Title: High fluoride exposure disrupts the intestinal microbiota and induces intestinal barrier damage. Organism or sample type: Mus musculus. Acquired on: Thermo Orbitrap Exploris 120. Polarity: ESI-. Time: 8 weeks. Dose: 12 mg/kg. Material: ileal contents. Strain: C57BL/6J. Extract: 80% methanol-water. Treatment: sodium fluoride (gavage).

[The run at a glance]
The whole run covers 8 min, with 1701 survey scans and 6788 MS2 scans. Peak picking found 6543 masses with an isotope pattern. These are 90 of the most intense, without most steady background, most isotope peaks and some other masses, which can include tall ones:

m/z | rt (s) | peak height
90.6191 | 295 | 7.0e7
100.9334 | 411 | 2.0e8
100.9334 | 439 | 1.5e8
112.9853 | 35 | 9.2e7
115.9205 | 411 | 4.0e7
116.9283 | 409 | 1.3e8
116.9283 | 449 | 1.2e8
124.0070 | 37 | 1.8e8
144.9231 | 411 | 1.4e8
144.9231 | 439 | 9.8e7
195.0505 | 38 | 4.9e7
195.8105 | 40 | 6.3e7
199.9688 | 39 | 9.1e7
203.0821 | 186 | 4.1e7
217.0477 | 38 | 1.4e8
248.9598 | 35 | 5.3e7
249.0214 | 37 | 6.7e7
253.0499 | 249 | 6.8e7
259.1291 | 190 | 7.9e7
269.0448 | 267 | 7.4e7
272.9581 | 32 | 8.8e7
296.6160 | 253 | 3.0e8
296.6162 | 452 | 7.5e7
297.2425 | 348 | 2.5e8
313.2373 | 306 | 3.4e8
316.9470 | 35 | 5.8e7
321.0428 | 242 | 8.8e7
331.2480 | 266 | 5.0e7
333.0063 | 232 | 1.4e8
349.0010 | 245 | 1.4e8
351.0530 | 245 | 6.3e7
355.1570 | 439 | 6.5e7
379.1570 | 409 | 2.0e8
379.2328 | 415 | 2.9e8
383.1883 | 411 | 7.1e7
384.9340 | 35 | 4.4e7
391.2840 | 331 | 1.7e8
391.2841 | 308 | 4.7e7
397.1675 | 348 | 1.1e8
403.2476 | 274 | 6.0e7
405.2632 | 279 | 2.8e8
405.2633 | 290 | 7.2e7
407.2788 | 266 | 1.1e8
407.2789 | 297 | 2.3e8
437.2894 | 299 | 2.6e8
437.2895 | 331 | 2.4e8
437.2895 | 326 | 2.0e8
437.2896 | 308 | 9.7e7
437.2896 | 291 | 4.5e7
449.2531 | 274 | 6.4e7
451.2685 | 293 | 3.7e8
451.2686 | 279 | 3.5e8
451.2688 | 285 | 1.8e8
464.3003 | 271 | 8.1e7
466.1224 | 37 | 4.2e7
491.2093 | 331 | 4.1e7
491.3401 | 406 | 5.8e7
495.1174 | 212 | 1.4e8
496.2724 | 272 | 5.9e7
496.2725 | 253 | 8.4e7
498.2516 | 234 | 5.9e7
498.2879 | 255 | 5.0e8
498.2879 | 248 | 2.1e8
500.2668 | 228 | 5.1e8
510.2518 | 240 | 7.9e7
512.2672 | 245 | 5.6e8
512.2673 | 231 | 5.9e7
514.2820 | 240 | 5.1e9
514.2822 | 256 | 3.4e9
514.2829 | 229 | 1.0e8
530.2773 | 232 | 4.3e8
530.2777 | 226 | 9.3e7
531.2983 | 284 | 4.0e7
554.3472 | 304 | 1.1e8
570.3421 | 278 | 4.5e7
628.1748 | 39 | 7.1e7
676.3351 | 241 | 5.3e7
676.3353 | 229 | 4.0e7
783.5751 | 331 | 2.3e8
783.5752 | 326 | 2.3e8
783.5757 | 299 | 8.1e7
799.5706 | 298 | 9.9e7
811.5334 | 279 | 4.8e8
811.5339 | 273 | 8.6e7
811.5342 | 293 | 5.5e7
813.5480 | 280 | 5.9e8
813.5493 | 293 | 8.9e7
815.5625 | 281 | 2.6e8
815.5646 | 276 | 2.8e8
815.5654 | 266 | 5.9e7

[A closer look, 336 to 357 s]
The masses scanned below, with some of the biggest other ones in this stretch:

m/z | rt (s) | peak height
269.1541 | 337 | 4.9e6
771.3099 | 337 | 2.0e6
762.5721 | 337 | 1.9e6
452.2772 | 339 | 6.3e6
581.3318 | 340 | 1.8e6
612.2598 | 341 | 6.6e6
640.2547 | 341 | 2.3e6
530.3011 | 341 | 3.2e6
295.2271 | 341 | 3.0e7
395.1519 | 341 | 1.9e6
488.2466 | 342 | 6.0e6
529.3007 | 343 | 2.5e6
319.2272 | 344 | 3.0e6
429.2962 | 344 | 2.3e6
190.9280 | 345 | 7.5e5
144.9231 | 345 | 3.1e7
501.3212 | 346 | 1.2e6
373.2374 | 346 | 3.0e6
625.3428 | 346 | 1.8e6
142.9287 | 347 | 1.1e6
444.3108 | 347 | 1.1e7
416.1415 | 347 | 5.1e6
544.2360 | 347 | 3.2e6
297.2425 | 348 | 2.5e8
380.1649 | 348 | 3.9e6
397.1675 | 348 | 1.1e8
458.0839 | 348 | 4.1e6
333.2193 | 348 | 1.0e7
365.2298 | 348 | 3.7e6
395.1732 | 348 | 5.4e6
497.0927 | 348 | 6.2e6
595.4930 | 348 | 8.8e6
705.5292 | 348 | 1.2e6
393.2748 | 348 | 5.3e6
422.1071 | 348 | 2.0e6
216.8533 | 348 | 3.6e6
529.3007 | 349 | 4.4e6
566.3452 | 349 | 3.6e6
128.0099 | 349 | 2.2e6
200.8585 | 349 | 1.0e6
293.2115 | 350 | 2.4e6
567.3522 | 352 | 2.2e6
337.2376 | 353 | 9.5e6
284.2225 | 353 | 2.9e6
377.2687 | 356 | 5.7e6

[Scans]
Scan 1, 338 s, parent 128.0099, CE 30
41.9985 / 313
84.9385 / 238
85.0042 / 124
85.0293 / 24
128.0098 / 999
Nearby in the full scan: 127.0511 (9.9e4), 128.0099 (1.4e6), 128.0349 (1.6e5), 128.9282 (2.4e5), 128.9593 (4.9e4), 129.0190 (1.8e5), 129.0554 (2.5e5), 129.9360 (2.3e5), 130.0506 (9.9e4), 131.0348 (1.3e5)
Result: Ion formula C3H2N3O3-; adduct and structure open.
Peak formulas, by exact mass: 41.9985 CNO- (loss of C2H2N2O2); 85.0042 C2HN2O2- (loss of HNCO); 128.0098 C3H2N3O3- precursor

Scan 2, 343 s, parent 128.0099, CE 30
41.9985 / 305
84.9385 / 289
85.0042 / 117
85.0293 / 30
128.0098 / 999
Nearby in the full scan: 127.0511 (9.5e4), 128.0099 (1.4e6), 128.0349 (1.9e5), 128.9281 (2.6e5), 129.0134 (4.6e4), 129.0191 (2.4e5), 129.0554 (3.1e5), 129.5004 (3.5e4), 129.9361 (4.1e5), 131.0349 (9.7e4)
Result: Ion formula C3H2N3O3-; adduct and structure open.
Peak formulas, by exact mass: 41.9985 CNO- (loss of C2H2N2O2); 85.0042 C2HN2O2- (loss of HNCO); 128.0098 C3H2N3O3- precursor

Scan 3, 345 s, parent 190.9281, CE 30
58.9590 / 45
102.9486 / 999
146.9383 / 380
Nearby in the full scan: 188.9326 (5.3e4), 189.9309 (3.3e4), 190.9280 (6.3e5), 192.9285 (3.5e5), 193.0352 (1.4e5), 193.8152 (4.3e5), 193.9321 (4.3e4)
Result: Likely inorganic or metal-containing ion.

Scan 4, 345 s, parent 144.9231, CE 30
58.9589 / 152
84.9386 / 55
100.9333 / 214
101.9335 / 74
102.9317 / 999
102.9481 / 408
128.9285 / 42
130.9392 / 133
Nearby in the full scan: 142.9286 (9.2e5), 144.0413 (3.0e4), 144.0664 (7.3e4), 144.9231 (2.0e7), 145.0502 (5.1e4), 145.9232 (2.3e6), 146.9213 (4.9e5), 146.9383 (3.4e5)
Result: Likely inorganic or metal-containing ion.

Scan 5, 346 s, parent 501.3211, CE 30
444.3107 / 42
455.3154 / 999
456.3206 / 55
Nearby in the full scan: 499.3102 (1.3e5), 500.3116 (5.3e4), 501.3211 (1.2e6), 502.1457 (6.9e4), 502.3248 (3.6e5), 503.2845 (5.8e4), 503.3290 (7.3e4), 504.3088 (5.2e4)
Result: Ion formula C30H45O6-; adduct and structure open.
Peak formulas, by exact mass: 455.3154 C29H43O4- (loss of CH2O2)

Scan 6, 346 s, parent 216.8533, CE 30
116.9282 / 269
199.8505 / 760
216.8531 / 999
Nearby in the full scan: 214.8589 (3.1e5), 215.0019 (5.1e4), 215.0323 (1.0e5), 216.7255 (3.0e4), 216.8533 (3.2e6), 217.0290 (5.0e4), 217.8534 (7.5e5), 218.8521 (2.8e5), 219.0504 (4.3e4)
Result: Likely inorganic or metal-containing ion.

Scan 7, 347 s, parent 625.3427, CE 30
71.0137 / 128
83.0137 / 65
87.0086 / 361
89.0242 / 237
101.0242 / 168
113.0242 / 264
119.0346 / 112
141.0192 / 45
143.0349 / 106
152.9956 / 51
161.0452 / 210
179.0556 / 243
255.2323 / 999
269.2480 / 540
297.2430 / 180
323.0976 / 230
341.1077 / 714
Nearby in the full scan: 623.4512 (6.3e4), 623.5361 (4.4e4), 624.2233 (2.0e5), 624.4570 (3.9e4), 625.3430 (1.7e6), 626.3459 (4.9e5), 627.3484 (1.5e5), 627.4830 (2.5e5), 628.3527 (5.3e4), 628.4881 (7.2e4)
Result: Likely formula C28H52O12 ([M+HCOO]-, ion C29H53O14-).
Peak formulas, by exact mass: 71.0137 C3H3O2-; 83.0137 C4H3O2-; 87.0086 C3H3O3-; 89.0242 C3H5O3-; 101.0242 C4H5O3-; 113.0242 C5H5O3-; 119.0346 C4H7O4-; 141.0192 C6H5O4-; 143.0349 C6H7O4-; 161.0452 C6H9O5-; 179.0556 C6H11O6-; 255.2323 C16H31O2-; 269.2480 C17H33O2-; 297.2430 C18H33O3-; 323.0976 C12H19O10-; 341.1077 C12H21O11-
Ranked candidates for C28H52O12 [M+HCOO]-: alpha,alpha'-Trehalose 6-palmitate, CCCCCCCCCCCCCCCC(=O)OCC1OC(OC2OC(CO)C(O)C(O)C2O)C(O)C(O)C1O: 8%; CCCCCCCCCCCCCCCC(=O)OC1C(O)C(CO)OC(OC2OC(CO)C(O)C(O)C2O)C1O: 5%; CCCCCCCCCCCCCCCC(=O)OC1C(CO)OC(OC2(CO)OC(CO)C(O)C2O)C(O)C1O: 4%; CCCCCCCCCCCCCCCC(=O)OCC1OC(CO)(OC2OC(CO)C(O)C(O)C2O)C(O)C1O: 4%; CCCCCCCCCCCCCCCC(=O)OC1C(O)C(CO)OC1(CO)OC1OC(CO)C(O)C(O)C1O: 3%; other: 76%

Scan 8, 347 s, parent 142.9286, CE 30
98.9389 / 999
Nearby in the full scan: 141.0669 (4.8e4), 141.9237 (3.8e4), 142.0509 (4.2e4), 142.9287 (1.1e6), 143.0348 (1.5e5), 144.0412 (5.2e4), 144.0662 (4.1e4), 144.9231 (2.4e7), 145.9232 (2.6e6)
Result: Likely inorganic or metal-containing ion.

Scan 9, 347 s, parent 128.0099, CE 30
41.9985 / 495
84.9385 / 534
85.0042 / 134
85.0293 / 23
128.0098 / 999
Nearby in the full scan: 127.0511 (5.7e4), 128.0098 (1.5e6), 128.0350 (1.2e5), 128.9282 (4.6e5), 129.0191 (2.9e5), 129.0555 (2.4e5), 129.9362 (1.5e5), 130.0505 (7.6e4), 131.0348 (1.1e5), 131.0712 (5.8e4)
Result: Ion formula C3H2N3O3-; adduct and structure open.
Peak formulas, by exact mass: 41.9985 CNO- (loss of C2H2N2O2); 85.0042 C2HN2O2- (loss of HNCO); 128.0098 C3H2N3O3- precursor

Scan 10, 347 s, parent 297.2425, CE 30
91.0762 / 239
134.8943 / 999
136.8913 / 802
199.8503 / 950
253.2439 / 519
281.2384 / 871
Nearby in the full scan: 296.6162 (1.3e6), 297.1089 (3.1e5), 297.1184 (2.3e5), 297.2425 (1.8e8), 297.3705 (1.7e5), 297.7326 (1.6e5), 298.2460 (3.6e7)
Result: Ion formula C18H33O3-; adduct and structure open. A better scan would help confirm this. Much of the strong signal is not assigned to this ion.

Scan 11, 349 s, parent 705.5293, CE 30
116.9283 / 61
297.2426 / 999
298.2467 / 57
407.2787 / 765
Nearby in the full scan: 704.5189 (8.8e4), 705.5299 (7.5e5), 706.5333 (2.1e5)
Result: Ion formula probably C42H73O8-.
Peak formulas, by exact mass: 297.2426 C18H33O3-; 407.2787 C24H39O5-

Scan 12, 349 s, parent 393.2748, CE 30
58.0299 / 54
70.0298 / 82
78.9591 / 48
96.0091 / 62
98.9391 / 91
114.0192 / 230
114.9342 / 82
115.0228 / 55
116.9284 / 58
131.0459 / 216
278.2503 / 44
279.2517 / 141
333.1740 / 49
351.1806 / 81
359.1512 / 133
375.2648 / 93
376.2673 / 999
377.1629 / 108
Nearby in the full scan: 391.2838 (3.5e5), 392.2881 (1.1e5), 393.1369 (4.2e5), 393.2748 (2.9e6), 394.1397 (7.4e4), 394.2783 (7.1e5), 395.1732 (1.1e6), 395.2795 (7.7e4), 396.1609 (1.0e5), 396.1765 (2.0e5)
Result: Likely formula C22H38N2O4 ([M-H]-, ion C22H37N2O4-). Much of the strong signal is not assigned to this ion.

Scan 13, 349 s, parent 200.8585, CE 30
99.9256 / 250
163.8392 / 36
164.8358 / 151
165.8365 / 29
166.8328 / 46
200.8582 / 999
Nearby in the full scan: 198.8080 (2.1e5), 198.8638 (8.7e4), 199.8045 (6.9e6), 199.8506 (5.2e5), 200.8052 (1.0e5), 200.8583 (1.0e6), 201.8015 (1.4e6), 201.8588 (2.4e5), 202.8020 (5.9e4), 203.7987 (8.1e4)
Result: Likely inorganic or metal-containing ion.

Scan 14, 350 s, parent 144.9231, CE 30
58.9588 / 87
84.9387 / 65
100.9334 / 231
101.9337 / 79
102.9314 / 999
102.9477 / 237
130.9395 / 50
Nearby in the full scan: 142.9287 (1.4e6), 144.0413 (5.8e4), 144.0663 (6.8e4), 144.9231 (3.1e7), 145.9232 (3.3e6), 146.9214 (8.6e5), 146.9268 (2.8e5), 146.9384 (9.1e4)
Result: Likely inorganic or metal-containing ion.

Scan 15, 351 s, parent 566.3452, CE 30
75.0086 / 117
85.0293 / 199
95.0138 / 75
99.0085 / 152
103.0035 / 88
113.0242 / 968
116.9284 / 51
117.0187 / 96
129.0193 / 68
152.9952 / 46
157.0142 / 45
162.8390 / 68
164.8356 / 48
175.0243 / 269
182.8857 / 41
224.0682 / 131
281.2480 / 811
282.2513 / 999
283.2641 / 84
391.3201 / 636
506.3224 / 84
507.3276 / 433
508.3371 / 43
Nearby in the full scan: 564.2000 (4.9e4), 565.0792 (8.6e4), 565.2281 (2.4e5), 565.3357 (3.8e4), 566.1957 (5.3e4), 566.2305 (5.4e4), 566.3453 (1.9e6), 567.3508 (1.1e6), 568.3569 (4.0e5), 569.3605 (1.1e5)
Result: lysophosphatidylcholine; LPC 18:1; C26H52NO7P; [M+HCOO]-.
Peak formulas, by exact mass: 75.0086 C2H3O3-; 85.0293 C4H5O2-; 95.0138 C5H3O2-; 99.0085 C4H3O3-; 103.0035 C3H3O4-; 113.0242 C5H5O3-; 117.0187 C4H5O4-; 129.0193 C5H5O4-; 152.9952 C3H6O5P-; 157.0142 C6H5O5-; 175.0243 C6H7O6-; 224.0682 C7H15NO5P-; 281.2480 C18H33O2-; 283.2641 C18H35O2-; 391.3201 C25H43O3-

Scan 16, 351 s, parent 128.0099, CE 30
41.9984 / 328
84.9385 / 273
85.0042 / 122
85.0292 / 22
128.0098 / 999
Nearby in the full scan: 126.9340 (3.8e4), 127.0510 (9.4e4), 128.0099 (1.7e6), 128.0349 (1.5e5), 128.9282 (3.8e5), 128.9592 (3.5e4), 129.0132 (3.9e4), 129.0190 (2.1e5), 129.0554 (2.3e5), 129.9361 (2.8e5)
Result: Ion formula C3H2N3O3-; adduct and structure open.
Peak formulas, by exact mass: 41.9984 CNO- (loss of C2H2N2O2); 85.0042 C2HN2O2- (loss of HNCO); 128.0098 C3H2N3O3- precursor

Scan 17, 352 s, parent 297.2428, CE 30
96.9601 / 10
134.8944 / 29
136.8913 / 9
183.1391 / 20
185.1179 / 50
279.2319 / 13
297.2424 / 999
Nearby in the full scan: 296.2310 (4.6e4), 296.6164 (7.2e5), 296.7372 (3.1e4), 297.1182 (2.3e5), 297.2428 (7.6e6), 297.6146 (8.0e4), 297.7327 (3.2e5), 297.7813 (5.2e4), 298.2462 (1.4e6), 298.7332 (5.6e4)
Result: Ion formula C18H33O3-; adduct and structure open. Likely class: Fatty Acyls.
Peak formulas, by exact mass: 183.1391 C11H19O2-; 185.1179 C10H17O3-; 279.2319 C18H31O2- (loss of H2O); 297.2424 C18H33O3- precursor

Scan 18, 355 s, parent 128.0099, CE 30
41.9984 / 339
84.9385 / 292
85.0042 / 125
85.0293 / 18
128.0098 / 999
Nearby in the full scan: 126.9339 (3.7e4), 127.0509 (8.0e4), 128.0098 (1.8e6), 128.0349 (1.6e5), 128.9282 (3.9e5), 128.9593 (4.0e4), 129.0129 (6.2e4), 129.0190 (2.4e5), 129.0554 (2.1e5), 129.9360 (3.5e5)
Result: Ion formula C3H2N3O3-; adduct and structure open.
Peak formulas, by exact mass: 41.9984 CNO- (loss of C2H2N2O2); 85.0042 C2HN2O2- (loss of HNCO); 128.0098 C3H2N3O3- precursor

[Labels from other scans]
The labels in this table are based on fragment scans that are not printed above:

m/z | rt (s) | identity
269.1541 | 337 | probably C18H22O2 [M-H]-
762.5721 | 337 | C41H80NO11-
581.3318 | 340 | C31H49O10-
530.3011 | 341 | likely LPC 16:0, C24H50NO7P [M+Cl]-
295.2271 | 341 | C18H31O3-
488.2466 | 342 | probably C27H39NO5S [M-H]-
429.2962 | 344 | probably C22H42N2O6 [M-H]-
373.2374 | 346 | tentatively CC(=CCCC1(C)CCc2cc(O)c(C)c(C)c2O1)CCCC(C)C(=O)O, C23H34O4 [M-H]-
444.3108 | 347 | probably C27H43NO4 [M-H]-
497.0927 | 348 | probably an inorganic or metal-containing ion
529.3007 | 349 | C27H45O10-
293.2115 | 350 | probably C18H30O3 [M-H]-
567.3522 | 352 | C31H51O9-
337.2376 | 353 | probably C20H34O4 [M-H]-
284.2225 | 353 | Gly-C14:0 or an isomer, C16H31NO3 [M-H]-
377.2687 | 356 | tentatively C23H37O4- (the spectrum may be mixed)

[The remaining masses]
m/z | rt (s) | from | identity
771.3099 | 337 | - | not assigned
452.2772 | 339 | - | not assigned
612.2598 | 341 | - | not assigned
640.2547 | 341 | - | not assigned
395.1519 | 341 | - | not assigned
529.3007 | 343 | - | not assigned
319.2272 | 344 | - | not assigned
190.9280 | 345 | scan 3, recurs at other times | probably an inorganic or metal-containing ion (perhaps background, or a peak's tail)
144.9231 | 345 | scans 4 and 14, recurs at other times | probably an inorganic or metal-containing ion (perhaps background, or a peak's tail)
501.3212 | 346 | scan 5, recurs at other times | C30H45O6- (perhaps background, or a peak's tail)
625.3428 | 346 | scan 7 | probably C28H52O12 [M+HCOO]-
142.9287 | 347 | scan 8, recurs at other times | probably an inorganic or metal-containing ion (perhaps background, or a peak's tail)
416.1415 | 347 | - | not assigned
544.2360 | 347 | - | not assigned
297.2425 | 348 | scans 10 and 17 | probably C18H33O3- (the spectrum may be mixed), which with 333.2193, 365.2298 and 595.4930 fits [M-H]- of C18H34O3
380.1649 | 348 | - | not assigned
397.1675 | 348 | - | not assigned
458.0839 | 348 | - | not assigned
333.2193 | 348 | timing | probably [M+Cl]- of the molecule that gives 297.2425 (C18H34O3)
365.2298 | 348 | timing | probably [M-H+HCOONa]- of the molecule that gives 297.2425 (C18H34O3)
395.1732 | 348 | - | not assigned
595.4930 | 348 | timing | probably [2M-H]- of the molecule that gives 297.2425 (C18H34O3)
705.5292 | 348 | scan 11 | tentatively C42H73O8-
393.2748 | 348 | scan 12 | probably C22H38N2O4 [M-H]- (the spectrum may be mixed)
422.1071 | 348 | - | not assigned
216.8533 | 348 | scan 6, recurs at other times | probably an inorganic or metal-containing ion (perhaps background, or a peak's tail)
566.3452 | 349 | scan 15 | LPC 18:1, C26H52NO7P [M+HCOO]-
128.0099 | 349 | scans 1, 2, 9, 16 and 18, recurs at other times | C3H2N3O3- (perhaps background, or a peak's tail)
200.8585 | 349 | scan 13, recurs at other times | probably an inorganic or metal-containing ion (perhaps background, or a peak's tail)

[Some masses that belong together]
- At 348 s, 4 masses probably come from one molecule, C18H34O3: 297.2425 [M-H]-, 333.2193 [M+Cl]-, 365.2298 [M-H+HCOONa]- and 595.4930 [2M-H]-.